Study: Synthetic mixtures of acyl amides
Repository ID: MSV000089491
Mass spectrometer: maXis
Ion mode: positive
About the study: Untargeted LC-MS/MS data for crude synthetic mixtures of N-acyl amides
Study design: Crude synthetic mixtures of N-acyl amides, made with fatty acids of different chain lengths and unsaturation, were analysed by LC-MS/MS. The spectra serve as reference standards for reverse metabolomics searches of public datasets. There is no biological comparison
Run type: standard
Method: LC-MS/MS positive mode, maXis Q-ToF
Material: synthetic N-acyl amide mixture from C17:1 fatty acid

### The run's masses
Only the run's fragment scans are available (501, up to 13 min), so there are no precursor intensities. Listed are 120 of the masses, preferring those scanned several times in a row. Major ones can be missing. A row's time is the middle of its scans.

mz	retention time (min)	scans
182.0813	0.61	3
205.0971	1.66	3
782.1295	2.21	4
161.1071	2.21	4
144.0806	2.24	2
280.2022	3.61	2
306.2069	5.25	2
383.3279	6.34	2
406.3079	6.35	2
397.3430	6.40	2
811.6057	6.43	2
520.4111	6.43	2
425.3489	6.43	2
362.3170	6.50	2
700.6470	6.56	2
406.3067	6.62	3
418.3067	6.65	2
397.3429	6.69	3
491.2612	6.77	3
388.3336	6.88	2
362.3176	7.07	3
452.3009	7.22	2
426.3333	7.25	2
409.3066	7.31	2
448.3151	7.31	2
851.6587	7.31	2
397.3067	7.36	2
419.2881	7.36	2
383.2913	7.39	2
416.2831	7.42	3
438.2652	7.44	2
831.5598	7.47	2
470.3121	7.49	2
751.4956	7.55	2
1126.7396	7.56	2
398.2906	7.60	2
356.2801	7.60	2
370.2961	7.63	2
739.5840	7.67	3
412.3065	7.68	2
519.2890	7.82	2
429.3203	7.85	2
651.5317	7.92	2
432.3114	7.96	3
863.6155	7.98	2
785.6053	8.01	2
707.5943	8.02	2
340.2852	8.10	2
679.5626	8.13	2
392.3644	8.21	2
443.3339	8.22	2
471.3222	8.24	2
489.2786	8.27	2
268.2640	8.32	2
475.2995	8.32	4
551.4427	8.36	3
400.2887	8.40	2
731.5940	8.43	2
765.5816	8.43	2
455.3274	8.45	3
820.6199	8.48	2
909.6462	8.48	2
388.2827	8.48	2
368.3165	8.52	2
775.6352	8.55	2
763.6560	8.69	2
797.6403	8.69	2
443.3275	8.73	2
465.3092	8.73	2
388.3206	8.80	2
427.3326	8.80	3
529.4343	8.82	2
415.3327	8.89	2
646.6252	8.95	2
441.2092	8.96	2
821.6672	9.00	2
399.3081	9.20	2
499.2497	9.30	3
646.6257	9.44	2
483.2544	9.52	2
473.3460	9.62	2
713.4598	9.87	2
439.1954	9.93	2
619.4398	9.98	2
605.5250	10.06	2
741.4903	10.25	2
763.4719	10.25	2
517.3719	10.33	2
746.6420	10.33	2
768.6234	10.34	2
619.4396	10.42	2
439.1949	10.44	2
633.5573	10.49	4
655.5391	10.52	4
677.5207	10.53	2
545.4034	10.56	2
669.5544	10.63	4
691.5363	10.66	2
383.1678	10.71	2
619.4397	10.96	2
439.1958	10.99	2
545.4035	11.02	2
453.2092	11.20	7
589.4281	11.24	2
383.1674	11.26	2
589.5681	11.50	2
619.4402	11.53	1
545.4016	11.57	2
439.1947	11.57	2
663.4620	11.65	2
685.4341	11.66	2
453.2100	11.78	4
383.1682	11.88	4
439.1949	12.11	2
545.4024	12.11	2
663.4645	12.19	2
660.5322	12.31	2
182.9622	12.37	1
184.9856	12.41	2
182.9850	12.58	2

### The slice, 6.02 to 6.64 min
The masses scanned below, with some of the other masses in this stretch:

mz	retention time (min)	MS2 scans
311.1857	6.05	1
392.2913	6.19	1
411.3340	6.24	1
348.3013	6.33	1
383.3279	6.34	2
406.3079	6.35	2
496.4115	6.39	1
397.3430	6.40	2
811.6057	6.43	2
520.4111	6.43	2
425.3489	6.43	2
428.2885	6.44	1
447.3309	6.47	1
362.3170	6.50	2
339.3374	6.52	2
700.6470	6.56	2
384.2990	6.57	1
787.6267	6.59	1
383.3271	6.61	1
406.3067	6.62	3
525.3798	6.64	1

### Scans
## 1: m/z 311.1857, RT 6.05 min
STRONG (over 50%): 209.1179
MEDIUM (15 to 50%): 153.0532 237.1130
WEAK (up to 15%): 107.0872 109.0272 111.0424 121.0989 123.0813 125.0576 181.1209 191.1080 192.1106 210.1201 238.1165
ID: Best ion formula, uncertain: C17H27O5+. This spectrum alone may not be enough to confirm it.
Peak assignments: m/z 209.1179 C12H17O3+; m/z 237.1130 C13H17O4+ (C4H10O lost)

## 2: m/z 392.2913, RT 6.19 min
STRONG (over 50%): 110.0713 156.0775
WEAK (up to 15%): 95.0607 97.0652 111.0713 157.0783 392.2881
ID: C22H38N3O3+; most likely C22H37N3O3 as [M+H]+. No structure assigned.
Peak assignments: m/z 97.0652 C6H9O+; m/z 110.0713 C5H8N3+; m/z 392.2881 C22H38N3O3+ precursor

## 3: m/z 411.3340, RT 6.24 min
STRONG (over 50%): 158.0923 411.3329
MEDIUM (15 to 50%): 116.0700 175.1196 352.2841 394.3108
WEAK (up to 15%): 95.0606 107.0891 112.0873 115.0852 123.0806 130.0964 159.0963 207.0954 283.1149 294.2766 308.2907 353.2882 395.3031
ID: A weak lead: FA 16:1 amide of arginine, C22H42N4O3, [M+H]+.
Peak assignments: m/z 95.0606 C5H7N2+; m/z 112.0873 C5H10N3+; m/z 116.0700 C5H10NO2+; m/z 123.0806 C8H11O+; m/z 130.0964 C5H12N3O+; m/z 158.0923 C6H12N3O2+; m/z 352.2841 C21H38NO3+ (CH5N3 lost); m/z 395.3031 C21H39N4O3+ (CH4 lost); m/z 411.3329 C22H43N4O3+ precursor

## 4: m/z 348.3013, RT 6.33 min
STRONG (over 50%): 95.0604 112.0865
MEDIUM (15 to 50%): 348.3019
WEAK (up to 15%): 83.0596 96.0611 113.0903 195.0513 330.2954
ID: C21H38N3O+; most likely C21H37N3O as [M+H]+. No structure assigned.
Peak assignments: m/z 95.0604 C5H7N2+; m/z 112.0865 C5H10N3+; m/z 348.3019 C21H38N3O+ precursor

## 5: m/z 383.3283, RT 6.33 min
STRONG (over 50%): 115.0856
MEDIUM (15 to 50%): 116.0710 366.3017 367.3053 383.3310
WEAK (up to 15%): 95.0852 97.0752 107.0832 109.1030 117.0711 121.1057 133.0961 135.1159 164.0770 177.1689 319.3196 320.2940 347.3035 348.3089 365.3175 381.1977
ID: C22H43N2O3+; most likely C22H42N2O3 as [M+H]+. No structure assigned.
Peak assignments: m/z 97.0752 C5H9N2+; m/z 115.0856 C5H11N2O+; m/z 116.0710 C5H10NO2+; m/z 133.0961 C5H13N2O2+; m/z 135.1159 C10H15+; m/z 320.2940 C21H38NO+ (CH5NO2 lost); m/z 347.3035 C22H39N2O+ (2 H2O lost); m/z 365.3175 C22H41N2O2+ (H2O lost); m/z 366.3017 C22H40NO3+ (NH3 lost)

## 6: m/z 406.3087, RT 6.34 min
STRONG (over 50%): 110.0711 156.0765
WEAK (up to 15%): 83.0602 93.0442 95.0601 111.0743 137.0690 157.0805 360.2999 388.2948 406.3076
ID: C23H40N3O3+; most likely C23H39N3O3 as [M+H]+. No structure assigned. Likely class: Carboxylic acids and derivatives.
Peak assignments: m/z 95.0601 C5H7N2+; m/z 110.0711 C5H8N3+; m/z 156.0765 C6H10N3O2+; m/z 406.3076 C23H40N3O3+ precursor

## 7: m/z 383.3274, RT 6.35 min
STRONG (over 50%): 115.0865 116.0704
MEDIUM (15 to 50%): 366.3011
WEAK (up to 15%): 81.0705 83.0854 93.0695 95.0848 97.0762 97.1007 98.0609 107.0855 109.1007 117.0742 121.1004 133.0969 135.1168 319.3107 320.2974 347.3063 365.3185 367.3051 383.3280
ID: C22H43N2O3+; most likely C22H42N2O3 as [M+H]+. No structure assigned.
Peak assignments: m/z 95.0848 C7H11+; m/z 97.0762 C5H9N2+; m/z 115.0865 C5H11N2O+; m/z 116.0704 C5H10NO2+; m/z 133.0969 C5H13N2O2+; m/z 135.1168 C10H15+; m/z 347.3063 C22H39N2O+ (2 H2O lost); m/z 366.3011 C22H40NO3+ (NH3 lost); m/z 383.3280 C22H43N2O3+ precursor

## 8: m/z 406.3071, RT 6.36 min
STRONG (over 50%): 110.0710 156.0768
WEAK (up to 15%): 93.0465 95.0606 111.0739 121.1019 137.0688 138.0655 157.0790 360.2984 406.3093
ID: The ion is C23H40N3O3+.
Peak assignments: m/z 110.0710 C5H8N3+; m/z 156.0768 C6H10N3O2+; m/z 406.3093 C23H40N3O3+ precursor

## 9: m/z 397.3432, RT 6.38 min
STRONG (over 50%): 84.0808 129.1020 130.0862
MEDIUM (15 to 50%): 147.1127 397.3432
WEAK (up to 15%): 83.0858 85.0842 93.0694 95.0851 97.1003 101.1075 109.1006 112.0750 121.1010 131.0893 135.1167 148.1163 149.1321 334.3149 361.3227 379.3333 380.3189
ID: The ion is C23H45N2O3+.
Peak assignments: m/z 84.0808 C5H10N+; m/z 95.0851 C7H11+; m/z 129.1020 C6H13N2O+; m/z 130.0862 C6H12NO2+; m/z 135.1167 C10H15+; m/z 147.1127 C6H15N2O2+; m/z 397.3432 C23H45N2O3+ precursor

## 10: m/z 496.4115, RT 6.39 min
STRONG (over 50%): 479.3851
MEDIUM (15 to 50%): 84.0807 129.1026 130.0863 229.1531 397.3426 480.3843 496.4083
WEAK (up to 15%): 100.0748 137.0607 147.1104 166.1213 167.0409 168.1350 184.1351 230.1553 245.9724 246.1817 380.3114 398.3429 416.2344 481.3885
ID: The ion is C28H54N3O4+.
Peak assignments: m/z 84.0807 C5H10N+; m/z 100.0748 C5H10NO+; m/z 129.1026 C6H13N2O+; m/z 130.0863 C6H12NO2+; m/z 229.1531 C11H21N2O3+; m/z 246.1817 C11H24N3O3+; m/z 397.3426 C23H45N2O3+ (C5H9NO lost); m/z 398.3429 C27H44NO+; m/z 479.3851 C28H51N2O4+ (NH3 lost); m/z 496.4083 C28H54N3O4+ precursor

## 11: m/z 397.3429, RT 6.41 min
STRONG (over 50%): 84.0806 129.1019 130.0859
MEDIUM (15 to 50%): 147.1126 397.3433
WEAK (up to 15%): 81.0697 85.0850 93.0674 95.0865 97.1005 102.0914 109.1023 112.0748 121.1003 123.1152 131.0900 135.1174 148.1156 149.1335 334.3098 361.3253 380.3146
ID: The ion is C23H45N2O3+.
Peak assignments: m/z 84.0806 C5H10N+; m/z 129.1019 C6H13N2O+; m/z 130.0859 C6H12NO2+; m/z 135.1174 C10H15+; m/z 147.1126 C6H15N2O2+; m/z 397.3433 C23H45N2O3+ precursor

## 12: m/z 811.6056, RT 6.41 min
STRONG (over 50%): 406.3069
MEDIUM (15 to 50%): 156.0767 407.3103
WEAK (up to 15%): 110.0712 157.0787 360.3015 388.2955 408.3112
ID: Elutes with scan 6, and together they fit one molecule, C23H39N3O3, as [M+H]+ there and [2M+H]+ here. The ion is then C46H79N6O6+.
Peak assignments: m/z 110.0712 C5H8N3+; m/z 156.0767 C6H10N3O2+; m/z 406.3069 C23H40N3O3+

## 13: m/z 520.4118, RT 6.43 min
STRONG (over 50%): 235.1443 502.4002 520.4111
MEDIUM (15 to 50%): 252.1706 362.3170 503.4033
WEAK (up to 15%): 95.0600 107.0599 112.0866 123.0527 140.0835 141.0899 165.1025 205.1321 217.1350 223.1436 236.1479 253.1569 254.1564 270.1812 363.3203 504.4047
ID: Best ion formula, uncertain: C30H54N3O4+.
Peak assignments: m/z 95.0600 C5H7N2+; m/z 112.0866 C5H10N3+; m/z 235.1443 C13H19N2O2+; m/z 252.1706 C13H22N3O2+; m/z 270.1812 C13H24N3O3+; m/z 362.3170 C22H40N3O+; m/z 502.4002 C30H52N3O3+ (H2O lost); m/z 520.4111 C30H54N3O4+ precursor

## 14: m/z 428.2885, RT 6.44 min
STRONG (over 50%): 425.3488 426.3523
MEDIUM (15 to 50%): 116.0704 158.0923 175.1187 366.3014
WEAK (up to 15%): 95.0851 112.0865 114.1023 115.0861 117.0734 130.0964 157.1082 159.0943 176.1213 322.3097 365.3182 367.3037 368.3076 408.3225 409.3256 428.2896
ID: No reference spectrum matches. Formula: undetermined. Low-mass fragments fit 116.0704 C5H10NO2+, 115.0861 C5H11N2O+, 112.0865 C5H10N3+.

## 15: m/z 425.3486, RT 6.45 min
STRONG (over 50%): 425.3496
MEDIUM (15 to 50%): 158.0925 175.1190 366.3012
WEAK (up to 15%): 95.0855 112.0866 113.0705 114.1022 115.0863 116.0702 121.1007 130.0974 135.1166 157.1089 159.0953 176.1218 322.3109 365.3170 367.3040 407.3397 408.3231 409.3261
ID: C23H45N4O3+; most likely C23H44N4O3 as [M+H]+. No structure assigned.
Peak assignments: m/z 112.0866 C5H10N3+; m/z 114.1022 C5H12N3+; m/z 115.0863 C5H11N2O+; m/z 116.0702 C5H10NO2+; m/z 130.0974 C5H12N3O+; m/z 135.1166 C10H15+; m/z 158.0925 C6H12N3O2+; m/z 175.1190 C6H15N4O2+; m/z 322.3109 C21H40NO+; m/z 365.3170 C22H41N2O2+ (CH4N2O lost); m/z 366.3012 C22H40NO3+ (CH5N3 lost); m/z 408.3231 C23H42N3O3+ (NH3 lost); m/z 425.3496 C23H45N4O3+ precursor

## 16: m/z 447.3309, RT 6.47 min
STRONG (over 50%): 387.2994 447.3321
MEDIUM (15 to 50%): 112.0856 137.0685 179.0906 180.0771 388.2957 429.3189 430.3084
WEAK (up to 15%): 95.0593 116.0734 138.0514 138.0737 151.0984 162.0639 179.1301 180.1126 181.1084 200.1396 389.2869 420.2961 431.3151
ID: Elutes with scan 15, and together they fit one molecule, C23H44N4O3, as [M+H]+ there and [M+Na]+ here. The ion is then C23H44N4NaO3+.
Peak assignments: m/z 95.0593 C5H7N2+; m/z 137.0685 C5H10N2NaO+; m/z 138.0514 C5H9NNaO2+; m/z 151.0984 C7H11N4+; m/z 162.0639 C6H9N3NaO+; m/z 179.0906 C6H12N4NaO+; m/z 179.1301 C11H17NO+•; m/z 180.1126 C9H14N3O+; m/z 181.1084 C8H13N4O+; m/z 387.2994 C22H40N2NaO2+ (CH4N2O lost); m/z 388.2957 C23H38N3O2+; m/z 389.2869 C20H38N4NaO2+ (C3H6O lost); m/z 429.3189 C23H42N4NaO2+ (H2O lost); m/z 447.3321 C23H44N4NaO3+ precursor

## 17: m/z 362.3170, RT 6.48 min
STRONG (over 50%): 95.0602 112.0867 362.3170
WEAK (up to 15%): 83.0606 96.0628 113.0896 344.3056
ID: The ion is C22H40N3O+.
Peak assignments: m/z 95.0602 C5H7N2+; m/z 112.0867 C5H10N3+; m/z 362.3170 C22H40N3O+ precursor

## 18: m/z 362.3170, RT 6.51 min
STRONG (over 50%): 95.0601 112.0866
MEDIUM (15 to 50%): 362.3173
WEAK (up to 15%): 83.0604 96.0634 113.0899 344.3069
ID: The ion is C22H40N3O+.
Peak assignments: m/z 95.0601 C5H7N2+; m/z 112.0866 C5H10N3+; m/z 362.3173 C22H40N3O+ precursor

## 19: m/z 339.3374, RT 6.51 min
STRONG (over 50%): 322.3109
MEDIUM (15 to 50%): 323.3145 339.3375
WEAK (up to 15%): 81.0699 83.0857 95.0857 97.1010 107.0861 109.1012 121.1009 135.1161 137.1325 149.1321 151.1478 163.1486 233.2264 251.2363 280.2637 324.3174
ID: C21H43N2O+; most likely C21H42N2O as [M+H]+. No structure assigned.
Peak assignments: m/z 322.3109 C21H40NO+ (NH3 lost); m/z 339.3375 C21H43N2O+ precursor

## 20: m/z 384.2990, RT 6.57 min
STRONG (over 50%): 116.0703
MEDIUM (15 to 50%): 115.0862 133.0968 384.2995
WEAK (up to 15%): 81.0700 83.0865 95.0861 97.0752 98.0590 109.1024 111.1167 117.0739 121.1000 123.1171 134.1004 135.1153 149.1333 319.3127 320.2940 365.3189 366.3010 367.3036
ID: The ion is C22H39N3NaO+. Another ion of the same compound would help confirm this. Some main peaks are unassigned, so the spectrum may be mixed.

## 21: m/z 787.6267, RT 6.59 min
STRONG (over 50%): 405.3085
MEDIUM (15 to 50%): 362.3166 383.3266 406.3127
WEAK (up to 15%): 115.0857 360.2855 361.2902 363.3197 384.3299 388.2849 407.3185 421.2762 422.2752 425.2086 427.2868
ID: C44H84N4NaO6+; most likely C22H42N2O3 as [2M+Na]+. No structure assigned. Another ion of the same compound would help confirm this.
Peak assignments: m/z 362.3166 C22H40N3O+

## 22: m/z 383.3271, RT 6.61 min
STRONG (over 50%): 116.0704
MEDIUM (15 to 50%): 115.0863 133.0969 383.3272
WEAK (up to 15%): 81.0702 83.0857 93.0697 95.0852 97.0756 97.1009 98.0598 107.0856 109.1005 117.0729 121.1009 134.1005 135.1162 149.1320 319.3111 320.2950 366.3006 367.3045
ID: Appears at about the same time as scan 21, and together they fit one molecule, C22H42N2O3, as [2M+Na]+ there and [M+H]+ here. The ion is then C22H43N2O3+.
Peak assignments: m/z 95.0852 C7H11+; m/z 115.0863 C5H11N2O+; m/z 116.0704 C5H10NO2+; m/z 133.0969 C5H13N2O2+; m/z 135.1162 C10H15+; m/z 320.2950 C21H38NO+ (CH5NO2 lost); m/z 366.3006 C22H40NO3+ (NH3 lost); m/z 383.3272 C22H43N2O3+ precursor

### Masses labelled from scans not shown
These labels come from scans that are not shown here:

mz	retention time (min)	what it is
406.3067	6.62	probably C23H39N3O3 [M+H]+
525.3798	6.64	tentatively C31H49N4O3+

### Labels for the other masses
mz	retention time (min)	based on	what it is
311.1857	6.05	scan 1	tentatively C17H27O5+
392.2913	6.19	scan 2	probably C22H37N3O3 [M+H]+
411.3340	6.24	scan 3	tentatively FA 16:1 amide of arginine, C22H42N4O3 [M+H]+
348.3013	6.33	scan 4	probably C21H37N3O [M+H]+
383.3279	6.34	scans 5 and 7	probably C22H42N2O3 [M+H]+
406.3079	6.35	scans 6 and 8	probably C23H39N3O3 [M+H]+
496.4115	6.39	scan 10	C28H54N3O4+
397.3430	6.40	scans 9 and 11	C23H45N2O3+
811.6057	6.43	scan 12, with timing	probably [2M+H]+ of the molecule that gives 406.3079 (C23H39N3O3)
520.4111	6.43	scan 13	tentatively C30H54N3O4+
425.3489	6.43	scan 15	probably C23H44N4O3 [M+H]+
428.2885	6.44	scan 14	unknown
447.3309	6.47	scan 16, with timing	probably [M+Na]+ of the molecule that gives 425.3489 (C23H44N4O3)
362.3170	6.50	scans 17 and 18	C22H40N3O+
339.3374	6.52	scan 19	probably C21H42N2O [M+H]+
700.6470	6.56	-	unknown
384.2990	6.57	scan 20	probably C22H39N3NaO+ (the spectrum may be mixed)
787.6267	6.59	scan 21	probably C22H42N2O3 [2M+Na]+
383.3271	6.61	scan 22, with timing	probably [M+H]+ of the molecule that gives 787.6267 (C22H42N2O3)

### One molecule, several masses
- At 6.35 min, 2 masses probably come from one molecule, C23H39N3O3: 406.3079 [M+H]+ and 811.6057 [2M+H]+.
- At 6.43 min, 2 masses probably come from one molecule, C23H44N4O3: 425.3489 [M+H]+ and 447.3309 [M+Na]+.
- At 6.59 min, 2 masses probably come from one molecule, C22H42N2O3: 787.6267 [2M+Na]+ and 383.3271 [M+H]+.